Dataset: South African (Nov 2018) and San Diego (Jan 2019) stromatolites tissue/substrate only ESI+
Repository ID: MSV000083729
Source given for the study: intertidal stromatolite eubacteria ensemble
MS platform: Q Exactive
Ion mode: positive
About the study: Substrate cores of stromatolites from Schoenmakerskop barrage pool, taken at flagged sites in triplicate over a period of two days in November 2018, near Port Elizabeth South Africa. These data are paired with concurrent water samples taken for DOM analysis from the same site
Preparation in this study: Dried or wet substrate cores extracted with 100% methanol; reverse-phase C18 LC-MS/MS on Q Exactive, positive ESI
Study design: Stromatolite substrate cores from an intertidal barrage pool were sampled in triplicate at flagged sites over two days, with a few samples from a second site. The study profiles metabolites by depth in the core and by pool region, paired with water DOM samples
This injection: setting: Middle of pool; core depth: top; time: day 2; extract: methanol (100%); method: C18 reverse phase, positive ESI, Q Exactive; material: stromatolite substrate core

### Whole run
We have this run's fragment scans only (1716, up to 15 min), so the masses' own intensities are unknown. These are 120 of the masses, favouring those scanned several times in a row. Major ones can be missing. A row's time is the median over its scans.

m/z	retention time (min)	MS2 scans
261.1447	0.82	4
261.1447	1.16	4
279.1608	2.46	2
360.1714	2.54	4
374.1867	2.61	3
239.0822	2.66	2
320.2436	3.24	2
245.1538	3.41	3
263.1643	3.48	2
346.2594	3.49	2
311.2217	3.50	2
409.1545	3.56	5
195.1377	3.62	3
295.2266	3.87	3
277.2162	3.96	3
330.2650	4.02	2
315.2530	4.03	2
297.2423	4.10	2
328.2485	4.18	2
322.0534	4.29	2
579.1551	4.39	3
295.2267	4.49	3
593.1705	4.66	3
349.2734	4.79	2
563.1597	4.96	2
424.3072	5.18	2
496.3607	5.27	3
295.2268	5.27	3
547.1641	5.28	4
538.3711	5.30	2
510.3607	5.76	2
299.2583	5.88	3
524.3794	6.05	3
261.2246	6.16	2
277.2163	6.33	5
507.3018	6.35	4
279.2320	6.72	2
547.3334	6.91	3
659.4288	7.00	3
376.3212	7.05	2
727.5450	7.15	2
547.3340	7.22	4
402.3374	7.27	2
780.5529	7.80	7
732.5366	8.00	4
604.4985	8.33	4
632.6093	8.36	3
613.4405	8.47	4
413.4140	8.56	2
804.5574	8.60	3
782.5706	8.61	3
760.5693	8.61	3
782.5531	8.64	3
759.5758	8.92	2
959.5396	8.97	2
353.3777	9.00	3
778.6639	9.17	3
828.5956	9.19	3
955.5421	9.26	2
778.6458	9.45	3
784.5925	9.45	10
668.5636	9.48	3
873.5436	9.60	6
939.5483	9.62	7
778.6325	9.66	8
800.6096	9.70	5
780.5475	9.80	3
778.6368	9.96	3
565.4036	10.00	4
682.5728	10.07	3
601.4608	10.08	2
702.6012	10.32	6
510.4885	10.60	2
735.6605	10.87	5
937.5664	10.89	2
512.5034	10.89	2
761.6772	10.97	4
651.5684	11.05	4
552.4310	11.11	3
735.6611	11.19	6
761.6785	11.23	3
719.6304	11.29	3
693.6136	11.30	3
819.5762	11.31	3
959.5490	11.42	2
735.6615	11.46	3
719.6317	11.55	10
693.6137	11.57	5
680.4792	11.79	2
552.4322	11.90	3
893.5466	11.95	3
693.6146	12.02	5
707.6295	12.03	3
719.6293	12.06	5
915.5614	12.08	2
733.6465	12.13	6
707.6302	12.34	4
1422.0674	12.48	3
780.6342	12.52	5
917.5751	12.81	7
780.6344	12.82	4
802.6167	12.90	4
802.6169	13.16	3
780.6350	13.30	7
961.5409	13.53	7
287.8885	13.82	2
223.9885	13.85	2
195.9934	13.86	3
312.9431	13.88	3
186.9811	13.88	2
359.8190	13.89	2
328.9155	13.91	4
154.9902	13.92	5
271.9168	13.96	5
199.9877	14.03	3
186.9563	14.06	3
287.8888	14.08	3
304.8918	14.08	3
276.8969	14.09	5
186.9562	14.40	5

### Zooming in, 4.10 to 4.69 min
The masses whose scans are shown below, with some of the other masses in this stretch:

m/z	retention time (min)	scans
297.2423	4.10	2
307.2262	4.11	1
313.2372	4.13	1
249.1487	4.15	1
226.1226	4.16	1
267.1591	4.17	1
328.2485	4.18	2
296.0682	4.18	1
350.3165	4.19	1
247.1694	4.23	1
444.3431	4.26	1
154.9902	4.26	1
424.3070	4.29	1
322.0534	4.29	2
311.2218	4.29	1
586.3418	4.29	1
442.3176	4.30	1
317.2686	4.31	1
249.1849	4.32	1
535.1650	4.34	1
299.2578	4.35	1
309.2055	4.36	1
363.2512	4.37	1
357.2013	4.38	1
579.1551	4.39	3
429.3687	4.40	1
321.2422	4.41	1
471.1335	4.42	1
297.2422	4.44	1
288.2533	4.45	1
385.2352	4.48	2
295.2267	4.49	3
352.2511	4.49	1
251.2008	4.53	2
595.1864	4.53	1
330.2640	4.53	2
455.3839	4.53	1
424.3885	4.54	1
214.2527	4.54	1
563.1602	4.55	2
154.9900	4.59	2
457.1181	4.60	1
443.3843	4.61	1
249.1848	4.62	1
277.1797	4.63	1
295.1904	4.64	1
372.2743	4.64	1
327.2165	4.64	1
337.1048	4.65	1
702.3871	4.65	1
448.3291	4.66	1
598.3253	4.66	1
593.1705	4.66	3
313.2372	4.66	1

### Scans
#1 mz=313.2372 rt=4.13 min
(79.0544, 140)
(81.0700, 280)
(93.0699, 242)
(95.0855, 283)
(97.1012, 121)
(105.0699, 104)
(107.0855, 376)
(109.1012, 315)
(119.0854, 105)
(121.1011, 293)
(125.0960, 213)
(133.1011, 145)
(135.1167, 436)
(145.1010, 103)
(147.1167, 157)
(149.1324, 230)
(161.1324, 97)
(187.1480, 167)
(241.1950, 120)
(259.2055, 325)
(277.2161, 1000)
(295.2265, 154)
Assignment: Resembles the [M+H-H2O]+ spectrum of FA 18:2;O3 (m/z 311.2217); the precursor differs by +H2. Ion formula C18H33O4+. Most simply two more hydrogens (a reduced form), position undetermined. Treat the relationship as a lead only.
Peak formulas, by exact mass:
79.0544 C6H7+
81.0700 C6H9+
93.0699 C7H9+
95.0855 C7H11+
97.1012 C7H13+
105.0699 C8H9+
107.0855 C8H11+
109.1012 C8H13+
119.0854 C9H11+
121.1011 C9H13+
125.0960 C8H13O+
133.1011 C10H13+
135.1167 C10H15+
145.1010 C11H13+
147.1167 C11H15+
149.1324 C11H17+
161.1324 C12H17+
241.1950 C18H25+
259.2055 C18H27O+ (loss of 3 H2O)
277.2161 C18H29O2+ (loss of 2 H2O)
295.2265 C18H31O3+ (loss of H2O)

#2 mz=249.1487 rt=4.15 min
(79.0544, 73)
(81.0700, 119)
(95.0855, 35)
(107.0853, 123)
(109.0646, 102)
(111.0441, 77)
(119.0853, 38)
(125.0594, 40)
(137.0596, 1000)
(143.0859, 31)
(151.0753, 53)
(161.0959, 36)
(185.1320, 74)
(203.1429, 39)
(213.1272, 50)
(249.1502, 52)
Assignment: Composition C15H21O3+; not identified further. Confidence 1.00.
Peak formulas, by exact mass:
79.0544 C6H7+
81.0700 C6H9+
107.0853 C8H11+
109.0646 C7H9O+
111.0441 C6H7O2+
137.0596 C8H9O2+
151.0753 C9H11O2+ (loss of C6H10O)
185.1320 C14H17+ (loss of CH2O2 + H2O)
213.1272 C15H17O+ (loss of 2 H2O)
249.1502 C15H21O3+ precursor

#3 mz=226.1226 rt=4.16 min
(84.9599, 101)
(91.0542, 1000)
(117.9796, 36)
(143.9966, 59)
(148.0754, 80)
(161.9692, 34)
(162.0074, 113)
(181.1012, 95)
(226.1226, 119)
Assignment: Ion formula probably C15H16NO+. Confidence 0.82.
Peak formulas, by exact mass:
91.0542 C7H7+
148.0754 C9H10NO+ (loss of C6H6)
181.1012 C14H13+ (loss of CH3NO)
226.1226 C15H16NO+ precursor

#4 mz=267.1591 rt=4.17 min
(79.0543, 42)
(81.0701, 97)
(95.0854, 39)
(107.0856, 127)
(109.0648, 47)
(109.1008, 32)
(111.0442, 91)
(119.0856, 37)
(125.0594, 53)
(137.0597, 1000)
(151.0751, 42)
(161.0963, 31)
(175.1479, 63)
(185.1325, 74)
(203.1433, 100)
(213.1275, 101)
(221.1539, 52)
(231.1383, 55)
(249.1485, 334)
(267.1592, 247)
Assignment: Composition C15H23O4+; not identified further. Confidence 1.00.
Peak formulas, by exact mass:
79.0543 C6H7+
81.0701 C6H9+
107.0856 C8H11+
109.0648 C7H9O+
111.0442 C6H7O2+
125.0594 C7H9O2+
137.0597 C8H9O2+
151.0751 C9H11O2+
175.1479 C13H19+ (loss of C2H4O4)
185.1325 C14H17+
203.1433 C14H19O+ (loss of CH2O2 + H2O)
213.1275 C15H17O+ (loss of 3 H2O)
221.1539 C14H21O2+ (loss of CH2O2)
231.1383 C15H19O2+ (loss of 2 H2O)
249.1485 C15H21O3+ (loss of H2O)
267.1592 C15H23O4+ precursor

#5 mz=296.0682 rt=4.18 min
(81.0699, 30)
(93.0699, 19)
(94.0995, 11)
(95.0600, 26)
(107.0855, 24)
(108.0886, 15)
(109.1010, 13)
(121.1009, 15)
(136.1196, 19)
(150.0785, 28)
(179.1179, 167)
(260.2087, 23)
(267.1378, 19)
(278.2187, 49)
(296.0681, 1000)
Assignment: Composition C18H11NNaO2+; not identified further. This ion alone may not settle the call.

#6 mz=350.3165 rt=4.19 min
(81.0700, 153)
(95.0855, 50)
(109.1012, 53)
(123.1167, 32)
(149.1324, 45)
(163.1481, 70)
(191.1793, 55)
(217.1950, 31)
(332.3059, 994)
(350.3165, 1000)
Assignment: Ion C21H40N3O+, likely [M+H]+ of C21H39N3O; structure open. Confidence 0.89. Likely class: Prenol lipids.
Peak formulas, by exact mass:
81.0700 C6H9+
95.0855 C7H11+
109.1012 C8H13+
149.1324 C11H17+
163.1481 C12H19+
191.1793 C14H23+
332.3059 C21H38N3+ (loss of H2O)
350.3165 C21H40N3O+ precursor

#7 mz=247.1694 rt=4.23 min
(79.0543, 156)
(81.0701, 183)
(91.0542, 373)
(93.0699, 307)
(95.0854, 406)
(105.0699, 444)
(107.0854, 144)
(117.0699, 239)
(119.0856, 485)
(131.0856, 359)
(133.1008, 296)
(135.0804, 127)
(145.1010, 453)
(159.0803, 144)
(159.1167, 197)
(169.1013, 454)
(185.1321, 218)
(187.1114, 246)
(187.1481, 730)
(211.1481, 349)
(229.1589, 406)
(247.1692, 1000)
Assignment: Composition C16H23O2+; not identified further. Confidence 1.00.
Peak formulas, by exact mass:
79.0543 C6H7+
81.0701 C6H9+
91.0542 C7H7+
93.0699 C7H9+
95.0854 C7H11+
105.0699 C8H9+
107.0854 C8H11+
117.0699 C9H9+
119.0856 C9H11+
131.0856 C10H11+
133.1008 C10H13+
135.0804 C9H11O+
145.1010 C11H13+
159.0803 C11H11O+ (loss of C5H12O)
159.1167 C12H15+ (loss of C4H8O2)
169.1013 C13H13+
185.1321 C14H17+ (loss of C2H6O2)
187.1114 C13H15O+ (loss of C3H8O)
187.1481 C14H19+ (loss of C2H4O2)
211.1481 C16H19+ (loss of 2 H2O)
229.1589 C16H21O+ (loss of H2O)
247.1692 C16H23O2+ precursor

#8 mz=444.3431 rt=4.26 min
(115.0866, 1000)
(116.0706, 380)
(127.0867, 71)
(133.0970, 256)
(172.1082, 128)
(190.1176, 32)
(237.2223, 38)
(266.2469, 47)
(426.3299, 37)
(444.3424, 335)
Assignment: Ion C23H46N3O5+, likely [M+H]+ of C23H45N3O5; structure open. Confidence 0.96.
Peak formulas, by exact mass:
115.0866 C5H11N2O+
116.0706 C5H10NO2+
127.0867 C6H11N2O+
133.0970 C5H13N2O2+
172.1082 C7H14N3O2+
266.2469 C17H32NO+
444.3424 C23H46N3O5+ precursor
Possible structures for C23H45N3O5 [M+H]+ (probability):
CCCCCCCCCCCCCC(O)CC(=O)NCC(=O)NC(CCCN)C(=O)O (in silico) (0.21)
not listed (0.79)

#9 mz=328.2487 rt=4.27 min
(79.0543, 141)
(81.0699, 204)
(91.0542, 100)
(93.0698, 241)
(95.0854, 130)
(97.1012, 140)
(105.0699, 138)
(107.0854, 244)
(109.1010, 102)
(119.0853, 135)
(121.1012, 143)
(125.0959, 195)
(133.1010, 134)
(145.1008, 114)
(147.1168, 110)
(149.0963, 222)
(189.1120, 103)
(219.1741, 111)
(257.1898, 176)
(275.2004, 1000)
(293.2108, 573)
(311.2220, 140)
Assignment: Composition C18H34NO4+; not identified further. Confidence 1.00.
Peak formulas, by exact mass:
79.0543 C6H7+
81.0699 C6H9+
91.0542 C7H7+
93.0698 C7H9+
95.0854 C7H11+
97.1012 C7H13+
105.0699 C8H9+
107.0854 C8H11+
109.1010 C8H13+
119.0853 C9H11+
121.1012 C9H13+
125.0959 C8H13O+
133.1010 C10H13+
145.1008 C11H13+
147.1168 C11H15+
149.0963 C10H13O+
189.1120 C9H17O4+
219.1741 C15H23O+
257.1898 C18H25O+
275.2004 C18H27O2+ (loss of 2 H2O + NH3)
293.2108 C18H29O3+ (loss of H2O + NH3)
311.2220 C18H31O4+ (loss of NH3)

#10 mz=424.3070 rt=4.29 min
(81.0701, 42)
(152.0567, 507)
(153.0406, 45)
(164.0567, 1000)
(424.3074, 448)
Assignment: Ion formula probably C25H38N5O+. Confidence 0.54.
Peak formulas, by exact mass:
81.0701 C6H9+
152.0567 C5H6N5O+
164.0567 C6H6N5O+
424.3074 C25H38N5O+ precursor
Possible structures for C25H37N5O [M+H]+ (probability):
C=C1CCCC2C1(C)CCC(C)C2(C)CCC1(C)CCn2cnc3ncnc(c32)N1O (0.17)
C=C1CCC2C(C)(C)CCCC2(C)C1CCC(C)=CCn1c(=O)[nH]c2ncnc(N)c21 (in silico) (0.06)
not listed (0.77)

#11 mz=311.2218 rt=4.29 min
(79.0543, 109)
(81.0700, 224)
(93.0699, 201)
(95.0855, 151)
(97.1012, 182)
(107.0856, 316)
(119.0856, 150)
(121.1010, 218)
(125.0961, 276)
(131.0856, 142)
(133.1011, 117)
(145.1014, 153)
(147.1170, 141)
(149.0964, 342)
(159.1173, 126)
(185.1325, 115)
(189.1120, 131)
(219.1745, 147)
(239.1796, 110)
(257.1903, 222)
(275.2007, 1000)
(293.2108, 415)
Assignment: Composition C18H31O4+; not identified further. Confidence 1.00.
Peak formulas, by exact mass:
79.0543 C6H7+
81.0700 C6H9+
93.0699 C7H9+
95.0855 C7H11+
97.1012 C7H13+
107.0856 C8H11+
119.0856 C9H11+
121.1010 C9H13+
125.0961 C8H13O+
131.0856 C10H11+
133.1011 C10H13+
145.1014 C11H13+
147.1170 C11H15+
149.0964 C10H13O+
159.1173 C12H15+
189.1120 C9H17O4+
219.1745 C15H23O+ (loss of C3H8O3)
239.1796 C18H23+
257.1903 C18H25O+ (loss of 3 H2O)
275.2007 C18H27O2+ (loss of 2 H2O)
293.2108 C18H29O3+ (loss of H2O)

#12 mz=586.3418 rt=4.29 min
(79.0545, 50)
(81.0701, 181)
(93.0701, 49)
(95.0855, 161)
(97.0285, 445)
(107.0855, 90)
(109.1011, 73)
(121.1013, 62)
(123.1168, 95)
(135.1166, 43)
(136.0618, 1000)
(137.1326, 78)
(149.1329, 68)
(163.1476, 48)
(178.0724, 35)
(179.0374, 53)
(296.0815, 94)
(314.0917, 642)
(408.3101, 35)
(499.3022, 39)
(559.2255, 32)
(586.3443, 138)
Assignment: Fragments with one fitting formula: 149.1329 C11H17+, 137.1326 C10H17+, 136.0618 C5H6N5+, 123.1168 C9H15+, 121.1013 C9H13+, 109.1011 C8H13+, 107.0855 C8H11+, 97.0285 C5H5O2+, 95.0855 C7H11+, 81.0701 C6H9+, 79.0545 C6H7+. Commonly read as 136.0618 (protonated adenine), though other structures fit. Candidate ion formulas, none certain: C31H48N5O4S+, score 0.10.

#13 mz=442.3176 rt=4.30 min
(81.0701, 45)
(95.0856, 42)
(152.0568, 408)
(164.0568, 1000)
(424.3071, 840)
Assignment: Ion C25H40N5O2+, likely [M+H]+ of C25H39N5O2; structure open. Confidence 0.86.
Peak formulas, by exact mass:
81.0701 C6H9+
95.0856 C7H11+
152.0568 C5H6N5O+
164.0568 C6H6N5O+
424.3071 C25H38N5O+ (loss of H2O)

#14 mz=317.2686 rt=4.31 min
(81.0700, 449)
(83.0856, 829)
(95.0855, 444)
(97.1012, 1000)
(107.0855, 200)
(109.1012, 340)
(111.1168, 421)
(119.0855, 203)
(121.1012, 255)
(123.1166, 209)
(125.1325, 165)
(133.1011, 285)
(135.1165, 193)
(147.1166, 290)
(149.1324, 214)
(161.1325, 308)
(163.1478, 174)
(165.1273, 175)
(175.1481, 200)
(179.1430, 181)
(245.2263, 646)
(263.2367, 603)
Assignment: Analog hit: 8-hydroxy-8-(3-octyloxiran-2-yl)octanoic acid | CCCCCCCCC1OC1C(O)CCCCCCC(=O)O | [M+H]+ | delta +2.0157 | +H2. Likely C18H36O4, observed as [M+H]+. The scaffold is a hypothesis.
Peak formulas, by exact mass:
81.0700 C6H9+
83.0856 C6H11+
95.0855 C7H11+
97.1012 C7H13+
107.0855 C8H11+
109.1012 C8H13+
111.1168 C8H15+
119.0855 C9H11+
121.1012 C9H13+
123.1166 C9H15+
125.1325 C9H17+
133.1011 C10H13+
135.1165 C10H15+
147.1166 C11H15+
149.1324 C11H17+
161.1325 C12H17+
163.1478 C12H19+
165.1273 C11H17O+
245.2263 C18H29+
263.2367 C18H31O+ (loss of 3 H2O)

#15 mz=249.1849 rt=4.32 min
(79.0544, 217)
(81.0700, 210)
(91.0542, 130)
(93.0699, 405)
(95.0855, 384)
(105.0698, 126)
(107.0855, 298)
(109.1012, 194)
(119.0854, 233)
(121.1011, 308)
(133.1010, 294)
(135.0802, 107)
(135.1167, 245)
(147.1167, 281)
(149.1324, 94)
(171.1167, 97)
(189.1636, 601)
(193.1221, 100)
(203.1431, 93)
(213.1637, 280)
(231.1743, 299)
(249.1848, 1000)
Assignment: Composition C16H25O2+; not identified further. Confidence 1.00.
Peak formulas, by exact mass:
79.0544 C6H7+
81.0700 C6H9+
91.0542 C7H7+
93.0699 C7H9+
95.0855 C7H11+
105.0698 C8H9+
107.0855 C8H11+
109.1012 C8H13+
119.0854 C9H11+
121.1011 C9H13+
133.1010 C10H13+
135.0802 C9H11O+
135.1167 C10H15+
147.1167 C11H15+
149.1324 C11H17+
171.1167 C13H15+
189.1636 C14H21+ (loss of C2H4O2)
193.1221 C12H17O2+ (loss of C4H8)
203.1431 C14H19O+ (loss of C2H6O)
213.1637 C16H21+ (loss of 2 H2O)
231.1743 C16H23O+ (loss of H2O)
249.1848 C16H25O2+ precursor

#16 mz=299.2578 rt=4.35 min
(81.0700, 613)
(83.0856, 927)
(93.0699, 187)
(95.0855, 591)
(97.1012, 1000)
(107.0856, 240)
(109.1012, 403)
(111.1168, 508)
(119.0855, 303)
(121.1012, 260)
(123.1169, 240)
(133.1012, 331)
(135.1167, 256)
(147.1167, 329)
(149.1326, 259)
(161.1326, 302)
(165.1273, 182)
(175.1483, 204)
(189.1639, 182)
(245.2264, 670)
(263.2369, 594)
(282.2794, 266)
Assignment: Appears at about the same time as scan 14, and together they fit one molecule, C18H36O4, as [M+H]+ there and [M+H-H2O]+ here. That would make the ion C18H35O3+.
Peak formulas, by exact mass:
81.0700 C6H9+
83.0856 C6H11+
93.0699 C7H9+
95.0855 C7H11+
97.1012 C7H13+
107.0856 C8H11+
109.1012 C8H13+
111.1168 C8H15+
119.0855 C9H11+
121.1012 C9H13+
123.1169 C9H15+
133.1012 C10H13+
135.1167 C10H15+
147.1167 C11H15+
149.1326 C11H17+
161.1326 C12H17+
245.2264 C18H29+ (loss of 3 H2O)
263.2369 C18H31O+ (loss of 2 H2O)
Possible structures for C18H34O3 [M+H]+ (probability):
FA 18:1+1O, CCCCCCCCC1OC1CCCCCCCC(=O)O (0.15)
10-Oxooctadecanoic acid, CCCCCCCCC(=O)CCCCCCCCC(=O)O (0.05)
12-Oxooctadecanoic acid, CCCCCCC(=O)CCCCCCCCCCC(=O)O (0.04)
not listed (0.76)

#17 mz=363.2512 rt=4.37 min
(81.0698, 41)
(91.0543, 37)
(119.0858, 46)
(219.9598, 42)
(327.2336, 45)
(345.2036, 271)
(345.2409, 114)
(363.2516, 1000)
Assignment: Ion formula probably C22H35O4+. This ion alone may not settle the call.

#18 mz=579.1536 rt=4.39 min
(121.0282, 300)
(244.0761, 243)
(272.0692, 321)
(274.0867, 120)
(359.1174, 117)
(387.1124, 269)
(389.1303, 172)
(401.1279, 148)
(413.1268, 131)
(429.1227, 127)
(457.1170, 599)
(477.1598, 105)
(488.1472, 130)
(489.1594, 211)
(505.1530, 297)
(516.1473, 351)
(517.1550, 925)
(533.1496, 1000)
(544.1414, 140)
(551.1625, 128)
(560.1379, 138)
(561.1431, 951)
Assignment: Ion formula probably C36H23N2O6+. Confidence 0.76.
Peak formulas, by exact mass:
121.0282 C7H5O2+
244.0761 C17H10NO+
274.0867 C18H12NO2+
359.1174 C25H15N2O+
387.1124 C26H15N2O2+
401.1279 C27H17N2O2+
413.1268 C28H17N2O2+
429.1227 C28H17N2O3+
457.1170 C29H17N2O4+
477.1598 C33H21N2O2+
489.1594 C34H21N2O2+ (loss of C2H2O4)
505.1530 C34H21N2O3+ (loss of C2H2O3)
516.1473 C35H20N2O3+•
517.1550 C35H21N2O3+ (loss of CH2O3)
533.1496 C35H21N2O4+ (loss of CH2O2)
544.1414 C36H20N2O4+•
560.1379 C36H20N2O5+•
561.1431 C36H21N2O5+ (loss of H2O)

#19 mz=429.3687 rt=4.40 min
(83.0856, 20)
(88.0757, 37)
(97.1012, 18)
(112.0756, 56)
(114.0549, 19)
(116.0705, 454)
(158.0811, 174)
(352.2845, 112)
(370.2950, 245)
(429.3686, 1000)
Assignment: Ion formula probably C24H49N2O4+. Confidence 0.69.
Peak formulas, by exact mass:
83.0856 C6H11+
88.0757 C4H10NO+
112.0756 C6H10NO+
114.0549 C5H8NO2+
116.0705 C5H10NO2+
158.0811 C7H12NO3+
352.2845 C21H38NO3+
370.2950 C21H40NO4+ (loss of C3H9N)
429.3686 C24H49N2O4+ precursor

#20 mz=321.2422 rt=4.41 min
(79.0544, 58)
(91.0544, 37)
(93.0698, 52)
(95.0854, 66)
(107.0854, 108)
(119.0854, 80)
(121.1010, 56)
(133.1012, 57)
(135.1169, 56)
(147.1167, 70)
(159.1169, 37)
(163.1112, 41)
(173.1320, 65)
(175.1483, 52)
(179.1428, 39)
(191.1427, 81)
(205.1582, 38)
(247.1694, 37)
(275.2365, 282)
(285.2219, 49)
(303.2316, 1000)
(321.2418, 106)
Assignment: Tentatively 12,15-Epoxy-13,14-dimethyloctadeca-12,14,16-trienoic acid, CC=Cc1oc(CCCCCCCCCCC(=O)O)c(C)c1C or a related isomer (C20H32O3, [M+H]+). Confidence 0.56.
Peak formulas, by exact mass:
79.0544 C6H7+
93.0698 C7H9+
95.0854 C7H11+
107.0854 C8H11+
119.0854 C9H11+
121.1010 C9H13+
133.1012 C10H13+
135.1169 C10H15+
147.1167 C11H15+
163.1112 C11H15O+
173.1320 C13H17+
175.1483 C13H19+
191.1427 C13H19O+
275.2365 C19H31O+ (loss of CH2O2)
285.2219 C20H29O+ (loss of 2 H2O)
303.2316 C20H31O2+ (loss of H2O)
321.2418 C20H33O3+ precursor

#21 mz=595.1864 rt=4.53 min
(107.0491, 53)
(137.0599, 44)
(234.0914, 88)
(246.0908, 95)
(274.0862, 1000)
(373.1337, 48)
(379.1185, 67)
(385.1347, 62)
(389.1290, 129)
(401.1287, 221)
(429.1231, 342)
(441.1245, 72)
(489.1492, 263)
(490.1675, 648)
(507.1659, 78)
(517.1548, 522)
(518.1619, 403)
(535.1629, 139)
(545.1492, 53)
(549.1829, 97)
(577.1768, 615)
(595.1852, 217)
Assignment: Ion C37H27N2O6+, likely [M+H]+ of C37H26N2O6; structure open. Confidence 0.88. Likely class: Indoles and derivatives.
Peak formulas, by exact mass:
107.0491 C7H7O+
137.0599 C8H9O2+
234.0914 C16H12NO+
246.0908 C17H12NO+
274.0862 C18H12NO2+
373.1337 C26H17N2O+
379.1185 C22H19O6+
385.1347 C27H17N2O+
389.1290 C26H17N2O2+
401.1287 C27H17N2O2+
429.1231 C28H17N2O3+
441.1245 C29H17N2O3+
489.1492 C35H21O3+
490.1675 C34H22N2O2+•
517.1548 C35H21N2O3+ (loss of C2H6O3)
535.1629 C35H23N2O4+ (loss of C2H4O2)
545.1492 C36H21N2O4+
549.1829 C36H25N2O4+ (loss of CH2O2)
577.1768 C37H25N2O5+ (loss of H2O)
595.1852 C37H27N2O6+ precursor

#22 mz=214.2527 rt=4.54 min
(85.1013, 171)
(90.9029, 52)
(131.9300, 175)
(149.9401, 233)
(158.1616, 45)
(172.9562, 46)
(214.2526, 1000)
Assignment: Ion formula probably C14H32N+.

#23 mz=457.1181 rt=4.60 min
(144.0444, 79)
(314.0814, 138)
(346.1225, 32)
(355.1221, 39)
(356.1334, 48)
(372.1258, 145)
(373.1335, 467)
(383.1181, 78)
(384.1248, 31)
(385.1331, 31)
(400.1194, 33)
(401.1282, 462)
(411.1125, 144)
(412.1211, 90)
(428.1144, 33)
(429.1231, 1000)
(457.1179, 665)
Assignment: Ion C29H17N2O4+, likely [M+H]+ of C29H16N2O4; structure open. Confidence 0.81.
Peak formulas, by exact mass:
144.0444 C9H6NO+
314.0814 C20H12NO3+
372.1258 C26H16N2O+•
373.1335 C26H17N2O+ (loss of C3O3)
383.1181 C27H15N2O+ (loss of C2H2O3)
401.1282 C27H17N2O2+ (loss of C2O2)
411.1125 C28H15N2O2+ (loss of CH2O2)
429.1231 C28H17N2O3+ (loss of CO)
457.1179 C29H17N2O4+ precursor

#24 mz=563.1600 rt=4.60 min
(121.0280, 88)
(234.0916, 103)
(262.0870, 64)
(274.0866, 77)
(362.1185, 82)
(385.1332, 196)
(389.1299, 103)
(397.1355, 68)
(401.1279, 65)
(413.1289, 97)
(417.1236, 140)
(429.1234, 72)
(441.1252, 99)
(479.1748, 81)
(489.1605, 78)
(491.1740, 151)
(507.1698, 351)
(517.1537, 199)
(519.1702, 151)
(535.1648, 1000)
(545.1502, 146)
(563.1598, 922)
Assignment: Ion formula probably C36H23N2O5+. Confidence 0.62.
Peak formulas, by exact mass:
121.0280 C7H5O2+
234.0916 C16H12NO+
262.0870 C17H12NO2+
274.0866 C18H12NO2+
362.1185 C25H16NO2+
385.1332 C27H17N2O+
389.1299 C26H17N2O2+
401.1279 C27H17N2O2+
413.1289 C28H17N2O2+
417.1236 C27H17N2O3+
429.1234 C28H17N2O3+
479.1748 C33H23N2O2+ (loss of C3O3)
489.1605 C34H21N2O2+ (loss of C2H2O3)
491.1740 C34H23N2O2+ (loss of C2O3)
507.1698 C34H23N2O3+ (loss of C2O2)
517.1537 C35H21N2O3+ (loss of CH2O2)
519.1702 C35H23N2O3+ (loss of CO2)
535.1648 C35H23N2O4+ (loss of CO)
545.1502 C36H21N2O4+ (loss of H2O)
563.1598 C36H23N2O5+ precursor

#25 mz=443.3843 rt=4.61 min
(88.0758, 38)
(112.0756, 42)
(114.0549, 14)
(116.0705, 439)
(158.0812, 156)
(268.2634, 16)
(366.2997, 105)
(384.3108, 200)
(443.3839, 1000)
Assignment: Losses from the precursor: C3H9N to 384.3108. Candidate ion formulas, none certain: C25H51N2O4+, score 0.75. The first would be C25H50N2O4 as [M+H]+. Assuming C25H51N2O4+: peaks explained: 384.3108 C22H42NO4+, 366.2997 C22H40NO3+, 158.0812 C7H12NO3+, 116.0705 C5H10NO2+, 112.0756 C6H10NO+, 88.0758 C4H10NO+.

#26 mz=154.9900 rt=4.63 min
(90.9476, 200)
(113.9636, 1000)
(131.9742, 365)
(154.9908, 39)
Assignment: Likely inorganic or metal-containing ion. Confidence 0.80.

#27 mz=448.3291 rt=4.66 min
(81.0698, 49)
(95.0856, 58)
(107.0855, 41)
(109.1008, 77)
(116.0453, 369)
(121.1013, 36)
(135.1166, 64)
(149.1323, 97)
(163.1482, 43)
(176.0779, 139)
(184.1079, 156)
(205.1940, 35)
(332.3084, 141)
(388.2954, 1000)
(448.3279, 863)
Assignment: Fragments with one fitting formula: 149.1323 C11H17+, 135.1166 C10H15+, 109.1008 C8H13+, 95.0856 C7H11+.

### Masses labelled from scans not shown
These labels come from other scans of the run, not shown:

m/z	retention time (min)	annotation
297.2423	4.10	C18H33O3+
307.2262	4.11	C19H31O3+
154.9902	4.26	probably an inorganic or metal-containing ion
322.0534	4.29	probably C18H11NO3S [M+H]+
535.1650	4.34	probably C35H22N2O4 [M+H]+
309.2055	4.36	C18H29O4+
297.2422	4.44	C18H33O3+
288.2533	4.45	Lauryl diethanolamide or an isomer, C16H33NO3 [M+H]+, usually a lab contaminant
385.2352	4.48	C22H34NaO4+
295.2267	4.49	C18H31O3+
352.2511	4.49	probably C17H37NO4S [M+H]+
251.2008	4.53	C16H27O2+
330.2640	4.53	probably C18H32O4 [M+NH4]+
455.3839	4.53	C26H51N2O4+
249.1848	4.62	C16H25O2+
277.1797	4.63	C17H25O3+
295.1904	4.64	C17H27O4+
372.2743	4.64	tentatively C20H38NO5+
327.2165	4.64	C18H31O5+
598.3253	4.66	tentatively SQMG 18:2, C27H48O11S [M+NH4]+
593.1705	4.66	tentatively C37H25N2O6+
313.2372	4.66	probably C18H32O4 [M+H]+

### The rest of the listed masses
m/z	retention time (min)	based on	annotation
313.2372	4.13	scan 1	C18H33O4+
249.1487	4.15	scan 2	C15H21O3+
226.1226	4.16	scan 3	tentatively C15H16NO+
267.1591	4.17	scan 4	C15H23O4+
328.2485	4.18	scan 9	C18H34NO4+
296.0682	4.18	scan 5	probably C18H11NNaO2+
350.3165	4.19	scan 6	probably C21H39N3O [M+H]+
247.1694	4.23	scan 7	C16H23O2+
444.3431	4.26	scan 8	probably C23H45N3O5 [M+H]+
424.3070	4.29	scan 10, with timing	probably [M+H-H2O]+ of the molecule that gives 442.3176 (C25H39N5O2)
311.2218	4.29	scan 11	C18H31O4+
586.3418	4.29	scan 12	unknown
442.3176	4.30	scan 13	probably C25H39N5O2 [M+H]+
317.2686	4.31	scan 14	probably C18H36O4 [M+H]+
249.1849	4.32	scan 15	C16H25O2+
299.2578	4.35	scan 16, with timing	probably [M+H-H2O]+ of the molecule that gives 317.2686 (C18H36O4)
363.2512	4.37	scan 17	tentatively C22H35O4+
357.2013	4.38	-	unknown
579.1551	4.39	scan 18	tentatively C36H23N2O6+
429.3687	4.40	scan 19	tentatively C24H49N2O4+
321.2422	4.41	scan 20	tentatively 12,15-Epoxy-13,14-dimethyloctadeca-12,14,16-trienoic acid or an isomer, C20H32O3 [M+H]+
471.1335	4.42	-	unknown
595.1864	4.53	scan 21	probably C37H26N2O6 [M+H]+
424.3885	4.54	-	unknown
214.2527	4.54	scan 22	tentatively C14H32N+
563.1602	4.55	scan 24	tentatively C36H23N2O5+
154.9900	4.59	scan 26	probably an inorganic or metal-containing ion
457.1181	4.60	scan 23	probably C29H16N2O4 [M+H]+
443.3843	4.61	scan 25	unknown
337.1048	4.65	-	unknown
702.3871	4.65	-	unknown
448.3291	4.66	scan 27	unknown

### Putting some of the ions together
- At 4.30 min, 2 masses probably come from one molecule, C25H39N5O2: 442.3176 [M+H]+ and 424.3070 [M+H-H2O]+.
- At 4.31 min, 2 masses probably come from one molecule, C18H36O4: 317.2686 [M+H]+ and 299.2578 [M+H-H2O]+.